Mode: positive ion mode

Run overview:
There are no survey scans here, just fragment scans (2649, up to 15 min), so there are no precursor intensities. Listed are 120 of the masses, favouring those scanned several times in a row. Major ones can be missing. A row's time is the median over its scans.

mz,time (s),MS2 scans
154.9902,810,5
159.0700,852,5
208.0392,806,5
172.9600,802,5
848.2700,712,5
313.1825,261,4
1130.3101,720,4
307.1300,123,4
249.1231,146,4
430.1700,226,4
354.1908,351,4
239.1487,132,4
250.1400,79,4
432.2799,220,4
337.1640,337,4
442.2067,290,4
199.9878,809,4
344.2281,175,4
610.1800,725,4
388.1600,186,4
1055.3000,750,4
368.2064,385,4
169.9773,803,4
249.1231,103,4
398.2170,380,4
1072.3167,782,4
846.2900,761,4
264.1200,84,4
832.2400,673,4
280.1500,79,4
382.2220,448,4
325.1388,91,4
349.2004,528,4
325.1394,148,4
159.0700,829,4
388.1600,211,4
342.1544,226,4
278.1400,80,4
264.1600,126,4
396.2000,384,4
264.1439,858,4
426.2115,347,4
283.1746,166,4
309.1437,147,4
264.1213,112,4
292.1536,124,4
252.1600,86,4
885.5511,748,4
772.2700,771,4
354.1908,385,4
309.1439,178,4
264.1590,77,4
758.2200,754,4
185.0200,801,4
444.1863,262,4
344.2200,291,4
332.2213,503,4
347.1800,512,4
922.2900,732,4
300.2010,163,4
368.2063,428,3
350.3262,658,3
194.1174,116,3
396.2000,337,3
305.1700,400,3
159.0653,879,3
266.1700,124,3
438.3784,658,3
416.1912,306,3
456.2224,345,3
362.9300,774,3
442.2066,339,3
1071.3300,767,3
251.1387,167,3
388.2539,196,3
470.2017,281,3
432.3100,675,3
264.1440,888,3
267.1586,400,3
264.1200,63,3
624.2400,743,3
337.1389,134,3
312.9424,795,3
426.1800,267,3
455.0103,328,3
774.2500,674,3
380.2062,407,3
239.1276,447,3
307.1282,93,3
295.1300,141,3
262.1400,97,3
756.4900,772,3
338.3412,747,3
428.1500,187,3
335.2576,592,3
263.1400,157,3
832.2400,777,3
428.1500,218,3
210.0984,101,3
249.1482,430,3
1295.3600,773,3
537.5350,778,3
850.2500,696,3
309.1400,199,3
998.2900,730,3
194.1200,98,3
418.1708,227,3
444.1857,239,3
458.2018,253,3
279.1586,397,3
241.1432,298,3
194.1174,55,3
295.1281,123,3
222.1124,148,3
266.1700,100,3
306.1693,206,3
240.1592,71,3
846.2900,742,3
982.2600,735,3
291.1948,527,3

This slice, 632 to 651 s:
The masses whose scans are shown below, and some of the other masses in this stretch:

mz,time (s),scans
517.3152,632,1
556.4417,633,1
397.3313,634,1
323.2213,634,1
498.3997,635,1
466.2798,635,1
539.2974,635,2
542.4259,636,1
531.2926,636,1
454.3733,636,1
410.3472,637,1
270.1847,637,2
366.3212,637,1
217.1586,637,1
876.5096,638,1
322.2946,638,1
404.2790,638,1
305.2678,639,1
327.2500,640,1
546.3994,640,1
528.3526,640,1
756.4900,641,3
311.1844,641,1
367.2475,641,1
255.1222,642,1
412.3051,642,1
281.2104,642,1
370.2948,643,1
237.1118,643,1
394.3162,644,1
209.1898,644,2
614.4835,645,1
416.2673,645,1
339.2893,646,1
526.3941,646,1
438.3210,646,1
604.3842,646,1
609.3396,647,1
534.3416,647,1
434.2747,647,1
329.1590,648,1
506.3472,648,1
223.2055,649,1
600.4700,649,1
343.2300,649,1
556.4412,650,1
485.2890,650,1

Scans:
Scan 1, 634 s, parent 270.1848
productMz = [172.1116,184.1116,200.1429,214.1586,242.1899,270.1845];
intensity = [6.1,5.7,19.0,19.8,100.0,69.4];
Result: Ion C18H24NO+, likely [M+H]+ of C18H23NO; structure open.
Peaks:
- 270.1845 precursor
- 242.1899 C17H24N+ (CO lost)
- 214.1586 C15H20N+ (C3H4O lost)
- 200.1429 C14H18N+ (C4H6O lost)
- 184.1116 C13H14N+ (C5H10O lost)
- 172.1116 C12H14N+ (C6H10O lost)

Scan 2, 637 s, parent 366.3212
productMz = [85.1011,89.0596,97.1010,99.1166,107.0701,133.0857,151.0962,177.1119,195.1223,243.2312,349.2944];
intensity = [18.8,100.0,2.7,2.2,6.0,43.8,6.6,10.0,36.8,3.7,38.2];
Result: Ion C19H44NO5+, likely [M+NH4]+ of C19H40O5; structure open. Likely class: Organooxygen compounds.
Peaks:
- 349.2944 C19H41O5+ (NH3 lost)
- 195.1223 C8H19O5+ (C11H25N lost)
- 151.0962 C6H15O4+
- 107.0701 C4H11O3+
- 85.1011 C6H13+
Ranked candidates for C19H40O5 [M+NH4]+:
- 2-[2-[2-(2-undecoxyethoxy)ethoxy]ethoxy]ethanol, CCCCCCCCCCCOCCOCCOCCOCCO 49%
- not listed 51%

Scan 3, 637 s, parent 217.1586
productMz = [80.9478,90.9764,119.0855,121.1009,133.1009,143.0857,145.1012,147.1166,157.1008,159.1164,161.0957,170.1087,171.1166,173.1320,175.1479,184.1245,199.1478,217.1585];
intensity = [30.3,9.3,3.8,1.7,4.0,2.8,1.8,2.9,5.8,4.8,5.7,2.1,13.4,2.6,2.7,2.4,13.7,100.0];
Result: Ion formula C15H21O+; adduct and structure open.
Peaks:
- 217.1585 precursor
- 199.1478 C15H19+ (H2O lost)
- 175.1479 C13H19+ (C2H2O lost)
- 173.1320 C13H17+ (C2H4O lost)
- 171.1166 C13H15+ (C2H6O lost)
- 161.0957 C11H13O+ (C4H8 lost)
- 159.1164 C12H15+ (C3H6O lost)
- 157.1008 C12H13+ (C3H8O lost)
- 147.1166 C11H15+ (C4H6O lost)
- 143.0857 C11H11+ (C4H10O lost)
- 119.0855 C9H11+ (C6H10O lost)

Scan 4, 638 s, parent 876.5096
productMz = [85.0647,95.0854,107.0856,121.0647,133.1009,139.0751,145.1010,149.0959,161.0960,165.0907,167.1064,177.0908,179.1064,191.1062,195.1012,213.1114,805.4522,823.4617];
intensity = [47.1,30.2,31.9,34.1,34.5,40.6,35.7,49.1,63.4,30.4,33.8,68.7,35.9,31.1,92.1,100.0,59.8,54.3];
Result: Tentatively CC1=CC(C)CC2(C)CCC(O2)C23CCC(C)(CC(O2)C2OC(C)(CC2=O)C2OC4(CCCC(O4)C(C)C(=O)OC4CC(C5(O)OCCC(C)C5O)OC4C=C1)CCC2O)O3 or a related isomer (C47H70O14, [M+NH4]+).
Peaks:
- 823.4617 C47H67O12+ (2 H2O + NH3 lost)
- 805.4522 C47H65O11+
- 213.1114 C11H17O4+
- 195.1012 C11H15O3+
- 191.1062 C12H15O2+
- 179.1064 C11H15O2+
- 177.0908 C11H13O2+
- 167.1064 C10H15O2+
- 165.0907 C10H13O2+
- 161.0960 C11H13O+
- 149.0959 C10H13O+
- 139.0751 C8H11O2+
- 121.0647 C8H9O+
- 107.0856 C8H11+
- 95.0854 C7H11+
- 85.0647 C5H9O+

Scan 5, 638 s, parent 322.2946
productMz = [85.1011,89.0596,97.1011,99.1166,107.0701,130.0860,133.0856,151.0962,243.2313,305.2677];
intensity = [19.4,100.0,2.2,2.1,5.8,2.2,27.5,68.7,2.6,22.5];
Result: Tentatively 2-[2-(2-undecoxyethoxy)ethoxy]ethanol, CCCCCCCCCCCOCCOCCOCCO or a related isomer (C17H36O4, [M+NH4]+). Likely class: Organooxygen compounds.
Peaks:
- 305.2677 C17H37O4+ (NH3 lost)
- 151.0962 C6H15O4+ (C11H25N lost)
- 107.0701 C4H11O3+
- 85.1011 C6H13+

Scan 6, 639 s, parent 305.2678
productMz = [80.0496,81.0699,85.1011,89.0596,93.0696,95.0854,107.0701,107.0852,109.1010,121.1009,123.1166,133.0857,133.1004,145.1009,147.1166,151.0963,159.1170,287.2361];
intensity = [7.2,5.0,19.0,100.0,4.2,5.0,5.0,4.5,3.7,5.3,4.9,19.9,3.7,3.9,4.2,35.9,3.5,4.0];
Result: Appears at about the same time as scan 5, and together they fit one molecule, C17H36O4, as [M+NH4]+ there and [M+H]+ here. Tentatively 2-[2-(2-undecoxyethoxy)ethoxy]ethanol, CCCCCCCCCCCOCCOCCOCCO or a related isomer (C17H36O4, [M+H]+). Likely class: Organooxygen compounds.
Peaks:
- 151.0963 C6H15O4+ (C11H22 lost)
- 147.1166 C11H15+
- 123.1166 C9H15+
- 107.0852 C8H11+
- 107.0701 C4H11O3+ (C13H26O lost)
- 95.0854 C7H11+
- 93.0696 C7H9+
- 85.1011 C6H13+
- 81.0699 C6H9+

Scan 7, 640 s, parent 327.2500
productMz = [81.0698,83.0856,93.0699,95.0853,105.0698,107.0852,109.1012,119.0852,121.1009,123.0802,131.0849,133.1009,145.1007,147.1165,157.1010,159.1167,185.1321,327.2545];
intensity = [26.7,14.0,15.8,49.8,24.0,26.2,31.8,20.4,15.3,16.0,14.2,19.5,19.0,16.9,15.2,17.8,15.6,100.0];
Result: Comes out with scan 5, and together they fit one molecule, C17H36O4, as [M+NH4]+ there and [M+Na]+ here. Without that clue: Fragments with one fitting formula: 123.0802 C8H11O+, 119.0852 C9H11+, 109.1012 C8H13+, 107.0852 C8H11+, 105.0698 C8H9+, 95.0853 C7H11+, 93.0699 C7H9+, 83.0856 C6H11+, 81.0698 C6H9+. Formula: undetermined. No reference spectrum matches.

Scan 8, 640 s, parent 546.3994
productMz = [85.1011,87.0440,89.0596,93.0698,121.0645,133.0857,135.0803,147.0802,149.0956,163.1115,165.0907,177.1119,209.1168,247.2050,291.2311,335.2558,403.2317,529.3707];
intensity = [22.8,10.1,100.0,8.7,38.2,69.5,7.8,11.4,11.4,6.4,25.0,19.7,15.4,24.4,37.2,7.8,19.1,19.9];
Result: Tentatively CCCCCCCCCc1ccc(OCCOCCOCCOCCOCCOCCOCCO)cc1 or a related isomer (C29H52O8, [M+NH4]+). Likely class: Benzene and substituted derivatives.
Peaks:
- 403.2317 C20H35O8+ (C9H21N lost)
- 291.2311 C19H31O2+
- 247.2050 C17H27O+
- 209.1168 C12H17O3+
- 165.0907 C10H13O2+
- 163.1115 C11H15O+
- 149.0956 C10H13O+
- 147.0802 C10H11O+
- 135.0803 C9H11O+
- 121.0645 C8H9O+
- 93.0698 C7H9+
- 87.0440 C4H7O2+
- 85.1011 C6H13+
Ranked candidates for C29H52O8 [M+NH4]+:
- CCCCCCCCCc1ccc(OCCOCCOCCOCCOCCOCCOCCO)cc1 22%
- CCCCCCC(C)(C)c1ccc(OCCOCCOCCOCCOCCOCCOCCO)cc1 18%
- not listed 60%

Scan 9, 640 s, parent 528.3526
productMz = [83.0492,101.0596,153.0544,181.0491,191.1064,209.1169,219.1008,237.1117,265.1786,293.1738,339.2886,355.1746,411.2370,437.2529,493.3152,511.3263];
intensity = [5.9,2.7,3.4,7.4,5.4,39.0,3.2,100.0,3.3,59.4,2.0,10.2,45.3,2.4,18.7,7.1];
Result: Ion formula C28H50NO8+; adduct and structure open.
Peaks:
- 511.3263 C28H47O8+ (NH3 lost)
- 493.3152 C28H45O7+ (H2O + NH3 lost)
- 411.2370 C22H35O7+ (C6H15NO lost)
- 355.1746 C18H27O7+ (C10H23NO lost)
- 293.1738 C17H25O4+
- 237.1117 C13H17O4+
- 209.1169 C12H17O3+
- 191.1064 C12H15O2+
- 181.0491 C9H9O4+
- 83.0492 C5H7O+

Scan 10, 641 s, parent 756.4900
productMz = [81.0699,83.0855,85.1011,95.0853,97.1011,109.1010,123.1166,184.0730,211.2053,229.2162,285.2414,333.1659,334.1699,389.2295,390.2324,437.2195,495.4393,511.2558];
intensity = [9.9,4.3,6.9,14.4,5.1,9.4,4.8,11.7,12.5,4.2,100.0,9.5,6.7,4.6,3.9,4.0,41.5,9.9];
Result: The fragments point to sulfoquinovosyldiacylglycerol: SQDG 14:0_14:0, C37H70O12S, [M+NH4]+.
Peaks:
- 511.2558 C23H43O10S+
- 495.4393 C31H59O4+
- 437.2195 C20H37O8S+
- 389.2295 C27H33S+
- 333.1659 C23H25S+
- 285.2414 C17H33O3+
- 229.2162 C14H29O2+
- 211.2053 C14H27O+
- 123.1166 C9H15+
- 109.1010 C8H13+
- 97.1011 C7H13+
- 95.0853 C7H11+
- 85.1011 C6H13+
- 83.0855 C6H11+
- 81.0699 C6H9+

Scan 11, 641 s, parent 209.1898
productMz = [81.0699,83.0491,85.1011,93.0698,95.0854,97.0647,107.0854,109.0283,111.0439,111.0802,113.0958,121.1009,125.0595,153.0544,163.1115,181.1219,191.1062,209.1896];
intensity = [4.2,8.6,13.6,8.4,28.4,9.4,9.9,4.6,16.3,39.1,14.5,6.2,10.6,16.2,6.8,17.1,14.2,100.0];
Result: Ion formula C14H25O+; adduct and structure open.
Peaks:
- 209.1896 precursor
- 113.0958 C7H13O+ (C7H12 lost)
- 111.0802 C7H11O+ (C7H14 lost)
- 107.0854 C8H11+ (C6H14O lost)
- 97.0647 C6H9O+ (C8H16 lost)
- 95.0854 C7H11+ (C7H14O lost)
- 93.0698 C7H9+ (C7H16O lost)
- 85.1011 C6H13+ (C8H12O lost)
- 83.0491 C5H7O+ (C9H18 lost)
- 81.0699 C6H9+ (C8H16O lost)

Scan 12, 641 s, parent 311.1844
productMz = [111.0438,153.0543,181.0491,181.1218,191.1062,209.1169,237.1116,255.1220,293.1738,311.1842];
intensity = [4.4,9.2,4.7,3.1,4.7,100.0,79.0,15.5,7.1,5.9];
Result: Tentative composition C17H27O5+.
Peaks:
- 311.1842 precursor
- 293.1738 C17H25O4+ (H2O lost)
- 255.1220 C13H19O5+ (C4H8 lost)
- 237.1116 C13H17O4+ (C4H10O lost)
- 209.1169 C12H17O3+ (C5H10O2 lost)
- 191.1062 C12H15O2+ (C5H12O3 lost)
- 181.0491 C9H9O4+ (C8H18O lost)
- 153.0543 C8H9O3+ (C9H18O2 lost)
- 111.0438 C6H7O2+

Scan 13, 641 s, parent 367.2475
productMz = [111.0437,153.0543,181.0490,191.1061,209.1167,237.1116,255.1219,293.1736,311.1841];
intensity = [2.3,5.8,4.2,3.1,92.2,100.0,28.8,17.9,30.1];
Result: Tentative composition C21H35O5+.
Peaks:
- 311.1841 C17H27O5+ (C4H8 lost)
- 293.1736 C17H25O4+ (C4H10O lost)
- 255.1219 C13H19O5+ (C8H16 lost)
- 237.1116 C13H17O4+ (C8H18O lost)
- 209.1167 C12H17O3+ (C9H18O2 lost)
- 181.0490 C9H9O4+ (C12H26O lost)
- 153.0543 C8H9O3+

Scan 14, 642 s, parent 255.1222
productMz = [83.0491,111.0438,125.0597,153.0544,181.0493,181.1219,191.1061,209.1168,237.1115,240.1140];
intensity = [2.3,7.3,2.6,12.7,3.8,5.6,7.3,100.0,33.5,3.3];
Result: Ion formula C13H19O5+; adduct and structure open.
Peaks:
- 237.1115 C13H17O4+ (H2O lost)
- 209.1168 C12H17O3+ (CH2O2 lost)
- 191.1061 C12H15O2+ (CH2O2 + H2O lost)
- 181.1219 C11H17O2+ (C2H2O3 lost)
- 153.0544 C8H9O3+ (C5H10O2 lost)
- 111.0438 C6H7O2+ (C7H12O3 lost)

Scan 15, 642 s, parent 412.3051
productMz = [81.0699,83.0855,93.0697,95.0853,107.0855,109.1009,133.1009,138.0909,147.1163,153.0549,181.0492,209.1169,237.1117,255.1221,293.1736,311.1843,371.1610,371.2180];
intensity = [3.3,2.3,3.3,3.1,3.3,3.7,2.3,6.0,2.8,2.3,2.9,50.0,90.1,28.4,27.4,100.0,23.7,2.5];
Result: Ion C23H42NO5+, likely [M+NH4]+ of C23H38O5; structure open.
Peaks:
- 311.1843 C17H27O5+ (C6H15N lost)
- 255.1221 C13H19O5+ (C10H23N lost)
- 209.1169 C12H17O3+

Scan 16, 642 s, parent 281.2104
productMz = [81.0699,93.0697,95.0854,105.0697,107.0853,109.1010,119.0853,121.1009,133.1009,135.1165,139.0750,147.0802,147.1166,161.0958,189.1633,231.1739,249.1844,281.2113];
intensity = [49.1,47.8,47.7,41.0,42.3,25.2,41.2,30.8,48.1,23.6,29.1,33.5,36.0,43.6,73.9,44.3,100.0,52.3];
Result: Ion formula C17H29O3+; adduct and structure open.
Peaks:
- 281.2113 precursor
- 249.1844 C16H25O2+ (CH4O lost)
- 231.1739 C16H23O+
- 189.1633 C14H21+ (C3H8O3 lost)
- 147.1166 C11H15+ (C6H14O3 lost)
- 147.0802 C10H11O+
- 139.0750 C8H11O2+ (C9H18O lost)
- 135.1165 C10H15+ (C7H14O3 lost)
- 119.0853 C9H11+ (C8H18O3 lost)
- 109.1010 C8H13+ (C9H16O3 lost)
- 107.0853 C8H11+ (C9H18O3 lost)
- 105.0697 C8H9+ (C9H20O3 lost)
- 95.0854 C7H11+ (C10H18O3 lost)
- 93.0697 C7H9+ (C10H20O3 lost)
- 81.0699 C6H9+

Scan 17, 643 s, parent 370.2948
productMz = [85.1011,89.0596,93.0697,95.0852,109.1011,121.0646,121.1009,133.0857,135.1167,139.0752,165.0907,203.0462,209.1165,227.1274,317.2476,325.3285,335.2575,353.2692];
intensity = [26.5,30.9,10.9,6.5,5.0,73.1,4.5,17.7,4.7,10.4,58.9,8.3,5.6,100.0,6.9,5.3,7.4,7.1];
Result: Ion C21H40NO4+, likely [M+NH4]+ of C21H36O4; structure open. Likely class: Phenol ethers.
Peaks:
- 335.2575 C21H35O3+ (H2O + NH3 lost)
- 317.2476 C21H33O2+ (2 H2O + NH3 lost)
- 227.1274 C12H19O4+ (C9H21N lost)
- 165.0907 C10H13O2+
- 139.0752 C8H11O2+
- 135.1167 C10H15+
- 121.0646 C8H9O+
- 109.1011 C8H13+
- 95.0852 C7H11+
- 93.0697 C7H9+
- 85.1011 C6H13+
Ranked candidates for C21H36O4 [M+NH4]+:
- CCCCCCC(C)(C)c1ccc(OCCOCCOCCO)cc1 29%
- not listed 71%

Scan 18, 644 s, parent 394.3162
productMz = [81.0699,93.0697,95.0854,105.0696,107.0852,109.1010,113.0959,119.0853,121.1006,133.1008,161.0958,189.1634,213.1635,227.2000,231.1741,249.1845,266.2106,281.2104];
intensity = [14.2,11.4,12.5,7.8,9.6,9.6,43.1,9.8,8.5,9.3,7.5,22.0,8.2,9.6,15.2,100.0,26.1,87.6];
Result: Ion C20H44NO6+, likely [M+NH4]+ of C20H40O6; structure open. A better scan would help confirm this.
Peaks:
- 281.2104 C17H29O3+
- 213.1635 C16H21+
- 189.1634 C14H21+
- 161.0958 C11H13O+
- 119.0853 C9H11+
- 113.0959 C7H13O+
- 109.1010 C8H13+
- 107.0852 C8H11+
- 105.0696 C8H9+
- 95.0854 C7H11+
- 93.0697 C7H9+
- 81.0699 C6H9+
Ranked candidates for C20H40O6 [M+NH4]+:
- 2-[2-[2-(2-hydroxyethoxy)ethoxy]ethoxy]ethyl dodecanoate, CCCCCCCCCCCC(=O)OCCOCCOCCOCCO 22%
- not listed 78%

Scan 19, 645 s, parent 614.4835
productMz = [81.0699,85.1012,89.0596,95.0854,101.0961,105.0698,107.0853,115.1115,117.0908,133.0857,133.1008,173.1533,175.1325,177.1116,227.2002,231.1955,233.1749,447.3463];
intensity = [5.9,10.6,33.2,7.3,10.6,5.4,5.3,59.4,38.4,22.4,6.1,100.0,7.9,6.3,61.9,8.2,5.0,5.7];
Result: Ion C31H68NO10+, likely [M+NH4]+ of C31H64O10; structure open. Likely class: Organooxygen compounds.
Peaks:
- 233.1749 C12H25O4+
- 231.1955 C13H27O3+
- 227.2002 C14H27O2+
- 177.1116 C8H17O4+
- 175.1325 C9H19O3+
- 173.1533 C10H21O2+
- 117.0908 C6H13O2+
- 115.1115 C7H15O+
- 107.0853 C8H11+
- 105.0698 C8H9+
- 101.0961 C6H13O+
- 95.0854 C7H11+
- 89.0596 C4H9O2+
- 85.1012 C6H13+
- 81.0699 C6H9+
Ranked candidates for C31H64O10 [M+NH4]+:
- CCCCOCC(C)OCC(C)OCC(C)OCC(C)OCC(C)OCC(C)OCC(C)OCC(C)OCC(C)O 43%
- CCCCOC(C)COC(C)COC(C)COC(C)COC(C)COC(C)COC(C)COC(C)COC(C)CO 14%
- not listed 43%

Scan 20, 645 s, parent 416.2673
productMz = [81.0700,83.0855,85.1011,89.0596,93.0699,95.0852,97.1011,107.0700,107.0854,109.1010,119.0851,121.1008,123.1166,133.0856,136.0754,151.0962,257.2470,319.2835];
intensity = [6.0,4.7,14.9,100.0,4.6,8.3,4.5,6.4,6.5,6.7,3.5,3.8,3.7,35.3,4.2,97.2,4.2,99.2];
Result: Tentatively 2-[2-(2-dodecoxyethoxy)ethoxy]ethyl hydrogen sulfate, CCCCCCCCCCCCOCCOCCOCCOS(=O)(=O)O or a related isomer (C18H38O7S, [M+NH4]+). Likely class: Organic sulfuric acids and derivatives.
Peaks:
- 319.2835 C18H39O4+ (H3NO3S lost)
- 257.2470 C16H33O2+
- 151.0962 C6H15O4+
- 109.1010 C8H13+
- 107.0854 C8H11+
- 107.0700 C4H11O3+
- 97.1011 C7H13+
- 95.0852 C7H11+
- 93.0699 C7H9+
- 89.0596 C4H9O2+
- 85.1011 C6H13+
- 83.0855 C6H11+
- 81.0700 C6H9+

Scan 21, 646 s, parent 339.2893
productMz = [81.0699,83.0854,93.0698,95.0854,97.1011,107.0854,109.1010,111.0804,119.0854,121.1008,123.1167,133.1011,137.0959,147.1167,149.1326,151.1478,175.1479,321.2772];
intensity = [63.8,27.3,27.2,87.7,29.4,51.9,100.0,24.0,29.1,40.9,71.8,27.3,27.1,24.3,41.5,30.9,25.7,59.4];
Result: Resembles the [M+H]+ spectrum of FA 20:2 (m/z 309.2788); the precursor differs by +CH2O. Formula C21H38O3, [M+H]+. The link is tentative.
Peaks:
- 175.1479 C13H19+
- 151.1478 C11H19+ (C10H20O3 lost)
- 149.1326 C11H17+ (C10H22O3 lost)
- 147.1167 C11H15+
- 137.0959 C9H13O+
- 123.1167 C9H15+
- 119.0854 C9H11+
- 111.0804 C7H11O+
- 109.1010 C8H13+
- 107.0854 C8H11+
- 97.1011 C7H13+
- 95.0854 C7H11+
- 93.0698 C7H9+
- 83.0854 C6H11+
- 81.0699 C6H9+

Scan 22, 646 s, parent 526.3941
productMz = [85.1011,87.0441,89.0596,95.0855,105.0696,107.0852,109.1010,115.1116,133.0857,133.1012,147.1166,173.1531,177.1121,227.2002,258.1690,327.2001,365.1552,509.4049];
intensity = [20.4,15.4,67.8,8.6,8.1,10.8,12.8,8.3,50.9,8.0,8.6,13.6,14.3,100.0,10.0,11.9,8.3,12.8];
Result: Tentatively CCCCCCCCCCCC(=O)OCCOCCOCCOCCOCCOCCOCCO or a related isomer (C26H52O9, [M+NH4]+).
Peaks:
- 327.2001 C14H31O8+ (C12H25NO lost)
- 258.1690 C13H24NO4+
- 227.2002 C14H27O2+
- 177.1121 C8H17O4+
- 173.1531 C10H21O2+
- 147.1166 C11H15+
- 115.1116 C7H15O+
- 109.1010 C8H13+
- 107.0852 C8H11+
- 105.0696 C8H9+
- 95.0855 C7H11+
- 89.0596 C4H9O2+
- 87.0441 C4H7O2+
- 85.1011 C6H13+

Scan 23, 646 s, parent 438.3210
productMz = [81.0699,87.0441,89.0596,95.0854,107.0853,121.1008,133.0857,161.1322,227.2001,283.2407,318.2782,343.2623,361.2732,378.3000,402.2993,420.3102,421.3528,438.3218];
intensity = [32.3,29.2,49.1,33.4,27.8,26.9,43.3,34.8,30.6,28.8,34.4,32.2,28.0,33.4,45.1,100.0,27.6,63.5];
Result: Ion formula C25H44NO5+; adduct and structure open.
Peaks:
- 438.3218 precursor
- 420.3102 C25H42NO4+ (H2O lost)
- 402.2993 C25H40NO3+ (2 H2O lost)
- 378.3000 C23H40NO3+ (C2H4O2 lost)
- 361.2732 C23H37O3+ (C2H7NO2 lost)
- 343.2623 C23H35O2+
- 318.2782 C21H36NO+ (C4H8O4 lost)
- 227.2001 C14H27O2+
- 161.1322 C12H17+
- 107.0853 C8H11+
- 95.0854 C7H11+
- 87.0441 C4H7O2+
- 81.0699 C6H9+

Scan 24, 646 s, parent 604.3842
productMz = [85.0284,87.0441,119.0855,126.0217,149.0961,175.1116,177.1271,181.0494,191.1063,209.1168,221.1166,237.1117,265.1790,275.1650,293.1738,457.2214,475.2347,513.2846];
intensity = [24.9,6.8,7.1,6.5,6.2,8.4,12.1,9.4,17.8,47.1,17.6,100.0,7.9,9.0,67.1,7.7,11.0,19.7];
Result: Ion C34H54NO8+, likely [M+NH4]+ of C34H50O8; structure open.
Peaks:
- 293.1738 C17H25O4+
- 265.1790 C16H25O3+
- 237.1117 C13H17O4+
- 221.1166 C13H17O3+
- 209.1168 C12H17O3+
- 191.1063 C12H15O2+
- 181.0494 C9H9O4+
- 177.1271 C12H17O+
- 175.1116 C12H15O+
- 149.0961 C10H13O+
- 119.0855 C9H11+
- 87.0441 C4H7O2+
- 85.0284 C4H5O2+

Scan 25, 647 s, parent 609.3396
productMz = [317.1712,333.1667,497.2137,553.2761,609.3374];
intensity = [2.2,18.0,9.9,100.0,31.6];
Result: Appears at about the same time as scan 24, and the two masses fit one molecule, C34H50O8, as [M+NH4]+ there and [M+Na]+ here. So this ion is probably C34H50NaO8+.
Peaks:
- 609.3374 precursor
- 553.2761 C30H42NaO8+ (C4H8 lost)
- 497.2137 C26H34NaO8+ (C8H16 lost)
- 333.1667 C17H26NaO5+

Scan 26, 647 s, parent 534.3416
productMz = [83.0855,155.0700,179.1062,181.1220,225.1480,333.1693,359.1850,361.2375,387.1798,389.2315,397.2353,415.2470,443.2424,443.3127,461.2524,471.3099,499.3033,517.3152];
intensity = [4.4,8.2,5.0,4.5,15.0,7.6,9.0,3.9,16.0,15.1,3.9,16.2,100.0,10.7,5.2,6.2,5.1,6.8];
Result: Ion C30H48NO7+, likely [M+NH4]+ of C30H44O7; structure open. Much of the strong signal is not assigned to this ion.

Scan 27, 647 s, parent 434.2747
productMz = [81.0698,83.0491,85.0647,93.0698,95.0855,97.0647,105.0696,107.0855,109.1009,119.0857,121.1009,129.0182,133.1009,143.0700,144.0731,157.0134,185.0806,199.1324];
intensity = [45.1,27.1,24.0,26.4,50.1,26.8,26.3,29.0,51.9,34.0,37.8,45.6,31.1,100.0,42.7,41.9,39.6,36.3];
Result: Tentative formulas, best first: C21H40NO8+, score 0.80. If right, neutral C21H36O8, [M+NH4]+. Assuming C21H40NO8+: fragment formulas: 199.1324 C11H19O3+, 185.0806 C9H13O4+, 157.0134 C6H5O5+, 143.0700 C7H11O3+, 129.0182 C5H5O4+, 119.0857 C9H11+, 109.1009 C8H13+, 107.0855 C8H11+, 105.0696 C8H9+, 97.0647 C6H9O+, 95.0855 C7H11+, 93.0698 C7H9+, 85.0647 C5H9O+, 83.0491 C5H7O+, 81.0698 C6H9+. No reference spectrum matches.

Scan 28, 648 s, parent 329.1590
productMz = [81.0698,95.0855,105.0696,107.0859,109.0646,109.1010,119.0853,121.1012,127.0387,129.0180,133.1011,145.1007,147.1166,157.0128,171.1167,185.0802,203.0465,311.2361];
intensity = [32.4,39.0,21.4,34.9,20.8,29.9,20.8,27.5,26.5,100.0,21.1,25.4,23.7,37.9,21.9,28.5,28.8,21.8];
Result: Ion formula C16H25O7+; adduct and structure open.
Peaks:
- 185.0802 C9H13O4+ (C7H12O3 lost)
- 171.1167 C13H15+
- 157.0128 C6H5O5+ (C10H20O2 lost)
- 147.1166 C11H15+ (C5H10O7 lost)
- 129.0180 C5H5O4+
- 127.0387 C6H7O3+
- 119.0853 C9H11+
- 109.1010 C8H13+
- 109.0646 C7H9O+
- 107.0859 C8H11+
- 105.0696 C8H9+
- 95.0855 C7H11+
- 81.0698 C6H9+

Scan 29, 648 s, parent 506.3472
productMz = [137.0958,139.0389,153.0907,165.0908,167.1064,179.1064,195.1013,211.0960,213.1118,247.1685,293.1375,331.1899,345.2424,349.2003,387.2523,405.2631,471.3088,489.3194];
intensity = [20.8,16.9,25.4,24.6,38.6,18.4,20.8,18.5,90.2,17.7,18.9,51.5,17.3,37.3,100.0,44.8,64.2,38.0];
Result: Ion C29H48NO6+, likely [M+NH4]+ of C29H44O6; structure open.
Peaks:
- 489.3194 C29H45O6+ (NH3 lost)
- 471.3088 C29H43O5+ (H2O + NH3 lost)
- 405.2631 C24H37O5+ (C5H11NO lost)
- 387.2523 C24H35O4+ (C5H13NO2 lost)
- 349.2003 C20H29O5+ (C9H19NO lost)
- 345.2424 C22H33O3+ (C7H15NO3 lost)
- 331.1899 C20H27O4+ (C9H21NO2 lost)
- 293.1375 C16H21O5+
- 247.1685 C16H23O2+
- 213.1118 C11H17O4+
- 211.0960 C11H15O4+
- 195.1013 C11H15O3+
- 179.1064 C11H15O2+
- 167.1064 C10H15O2+
- 165.0908 C10H13O2+
- 153.0907 C9H13O2+
- 139.0389 C7H7O3+
- 137.0958 C9H13O+

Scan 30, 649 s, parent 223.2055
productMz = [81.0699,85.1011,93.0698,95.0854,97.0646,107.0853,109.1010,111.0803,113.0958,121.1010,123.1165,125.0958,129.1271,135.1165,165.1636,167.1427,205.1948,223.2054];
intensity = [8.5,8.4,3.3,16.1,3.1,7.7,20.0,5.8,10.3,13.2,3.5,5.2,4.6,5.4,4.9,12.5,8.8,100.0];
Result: Ion C15H27O+, likely [M+H]+ of C15H26O; structure open.
Peaks:
- 223.2054 precursor
- 205.1948 C15H25+ (H2O lost)
- 167.1427 C11H19O+ (C4H8 lost)
- 165.1636 C12H21+ (C3H6O lost)
- 135.1165 C10H15+ (C5H12O lost)
- 129.1271 C8H17O+ (C7H10 lost)
- 125.0958 C8H13O+ (C7H14 lost)
- 123.1165 C9H15+ (C6H12O lost)
- 113.0958 C7H13O+ (C8H14 lost)
- 111.0803 C7H11O+ (C8H16 lost)
- 109.1010 C8H13+ (C7H14O lost)
- 107.0853 C8H11+ (C7H16O lost)
- 97.0646 C6H9O+ (C9H18 lost)
- 95.0854 C7H11+ (C8H16O lost)
- 93.0698 C7H9+ (C8H18O lost)
- 85.1011 C6H13+ (C9H14O lost)
- 81.0699 C6H9+ (C9H18O lost)

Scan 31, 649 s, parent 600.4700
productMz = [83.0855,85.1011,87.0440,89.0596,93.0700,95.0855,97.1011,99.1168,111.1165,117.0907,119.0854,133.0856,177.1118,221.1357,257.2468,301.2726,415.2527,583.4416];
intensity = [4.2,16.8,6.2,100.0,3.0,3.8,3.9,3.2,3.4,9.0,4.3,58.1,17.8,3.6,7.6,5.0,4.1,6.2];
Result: Fragments with one fitting formula: 117.0907 C6H13O2+, 89.0596 C4H9O2+, 87.0440 C4H7O2+, 85.1011 C6H13+. Formula: undetermined. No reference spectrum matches.

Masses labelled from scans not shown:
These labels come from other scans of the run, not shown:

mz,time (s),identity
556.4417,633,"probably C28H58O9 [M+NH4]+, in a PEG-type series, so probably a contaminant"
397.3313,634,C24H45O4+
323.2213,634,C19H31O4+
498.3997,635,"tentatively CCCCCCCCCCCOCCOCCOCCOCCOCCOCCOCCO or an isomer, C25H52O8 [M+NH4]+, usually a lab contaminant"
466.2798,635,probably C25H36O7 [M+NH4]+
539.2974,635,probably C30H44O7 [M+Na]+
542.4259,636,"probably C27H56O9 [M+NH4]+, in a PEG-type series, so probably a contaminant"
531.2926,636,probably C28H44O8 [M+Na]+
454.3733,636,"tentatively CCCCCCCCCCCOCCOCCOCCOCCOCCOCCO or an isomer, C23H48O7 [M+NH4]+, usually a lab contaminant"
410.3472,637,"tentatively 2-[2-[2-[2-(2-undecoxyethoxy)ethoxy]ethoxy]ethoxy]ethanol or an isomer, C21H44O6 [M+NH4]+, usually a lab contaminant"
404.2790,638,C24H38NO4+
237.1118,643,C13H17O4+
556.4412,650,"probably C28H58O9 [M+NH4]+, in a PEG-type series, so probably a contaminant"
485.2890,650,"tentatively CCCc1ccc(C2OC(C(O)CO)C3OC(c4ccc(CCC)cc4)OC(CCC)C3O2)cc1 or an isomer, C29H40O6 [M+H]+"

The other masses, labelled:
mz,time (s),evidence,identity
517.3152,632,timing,probably [M+H]+ of the molecule that gives 539.2974 (C30H44O7)
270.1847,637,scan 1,probably C18H23NO [M+H]+
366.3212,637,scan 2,"probably C19H40O5 [M+NH4]+, in a PEG-type series, so probably a contaminant"
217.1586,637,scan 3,C15H21O+
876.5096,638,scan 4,"tentatively CC1=CC(C)CC2(C)CCC(O2)C23CCC(C)(CC(O2)C2OC(C)(CC2=O)C2OC4(CCCC(O4)C(C)C(=O)OC4CC(C5(O)OCCC(C)C5O)OC4C=C1)CCC2O)O3 or an isomer, C47H70O14 [M+NH4]+"
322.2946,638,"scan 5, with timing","probably [M+NH4]+ of the molecule that gives 305.2678 (tentatively 2-[2-(2-undecoxyethoxy)ethoxy]ethanol or an isomer), usually a lab contaminant"
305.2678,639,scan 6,"tentatively 2-[2-(2-undecoxyethoxy)ethoxy]ethanol or an isomer, C17H36O4 [M+H]+, usually a lab contaminant"
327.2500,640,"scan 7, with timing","probably [M+Na]+ of the molecule that gives 305.2678 (tentatively 2-[2-(2-undecoxyethoxy)ethoxy]ethanol or an isomer), usually a lab contaminant"
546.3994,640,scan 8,"tentatively CCCCCCCCCc1ccc(OCCOCCOCCOCCOCCOCCOCCO)cc1 or an isomer, C29H52O8 [M+NH4]+, usually a lab contaminant"
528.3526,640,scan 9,C28H50NO8+
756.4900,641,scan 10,"SQDG 14:0_14:0, C37H70O12S [M+NH4]+"
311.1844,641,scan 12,tentatively C17H27O5+
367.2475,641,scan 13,tentatively C21H35O5+
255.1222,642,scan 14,C13H19O5+
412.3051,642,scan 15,probably C23H38O5 [M+NH4]+
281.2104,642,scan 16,C17H29O3+
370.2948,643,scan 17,probably C21H36O4 [M+NH4]+
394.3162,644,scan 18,probably C20H40O6 [M+NH4]+
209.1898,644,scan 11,C14H25O+
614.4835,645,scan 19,probably C31H64O10 [M+NH4]+
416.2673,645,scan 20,"tentatively 2-[2-(2-dodecoxyethoxy)ethoxy]ethyl hydrogen sulfate or an isomer, C18H38O7S [M+NH4]+, usually a lab contaminant"
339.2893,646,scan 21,probably C21H38O3 [M+H]+
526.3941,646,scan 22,"tentatively CCCCCCCCCCCC(=O)OCCOCCOCCOCCOCCOCCOCCO or an isomer, C26H52O9 [M+NH4]+, usually a lab contaminant"
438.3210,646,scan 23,C25H44NO5+
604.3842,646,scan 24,probably C34H50O8 [M+NH4]+
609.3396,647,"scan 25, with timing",probably [M+Na]+ of the molecule that gives 604.3842 (C34H50O8)
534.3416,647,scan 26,probably C30H44O7 [M+NH4]+ (the spectrum may be mixed)
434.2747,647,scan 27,unknown
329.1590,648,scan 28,C16H25O7+
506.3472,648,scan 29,probably C29H44O6 [M+NH4]+
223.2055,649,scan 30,probably C15H26O [M+H]+
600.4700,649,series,"probably a PEG-type polymer or detergent, in a series with steps of C2H4O"
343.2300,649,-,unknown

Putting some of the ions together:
- At 635 s, 2 masses probably come from one molecule, C30H44O7: 539.2974 [M+Na]+ and 517.3152 [M+H]+.
- At 639 s, 3 masses probably come from one molecule, tentatively 2-[2-(2-undecoxyethoxy)ethoxy]ethanol or an isomer (C17H36O4), usually a lab contaminant: 305.2678 [M+H]+, 327.2500 [M+Na]+ and 322.2946 [M+NH4]+.
- At 646 s, 2 masses probably come from one molecule, C34H50O8: 604.3842 [M+NH4]+ and 609.3396 [M+Na]+.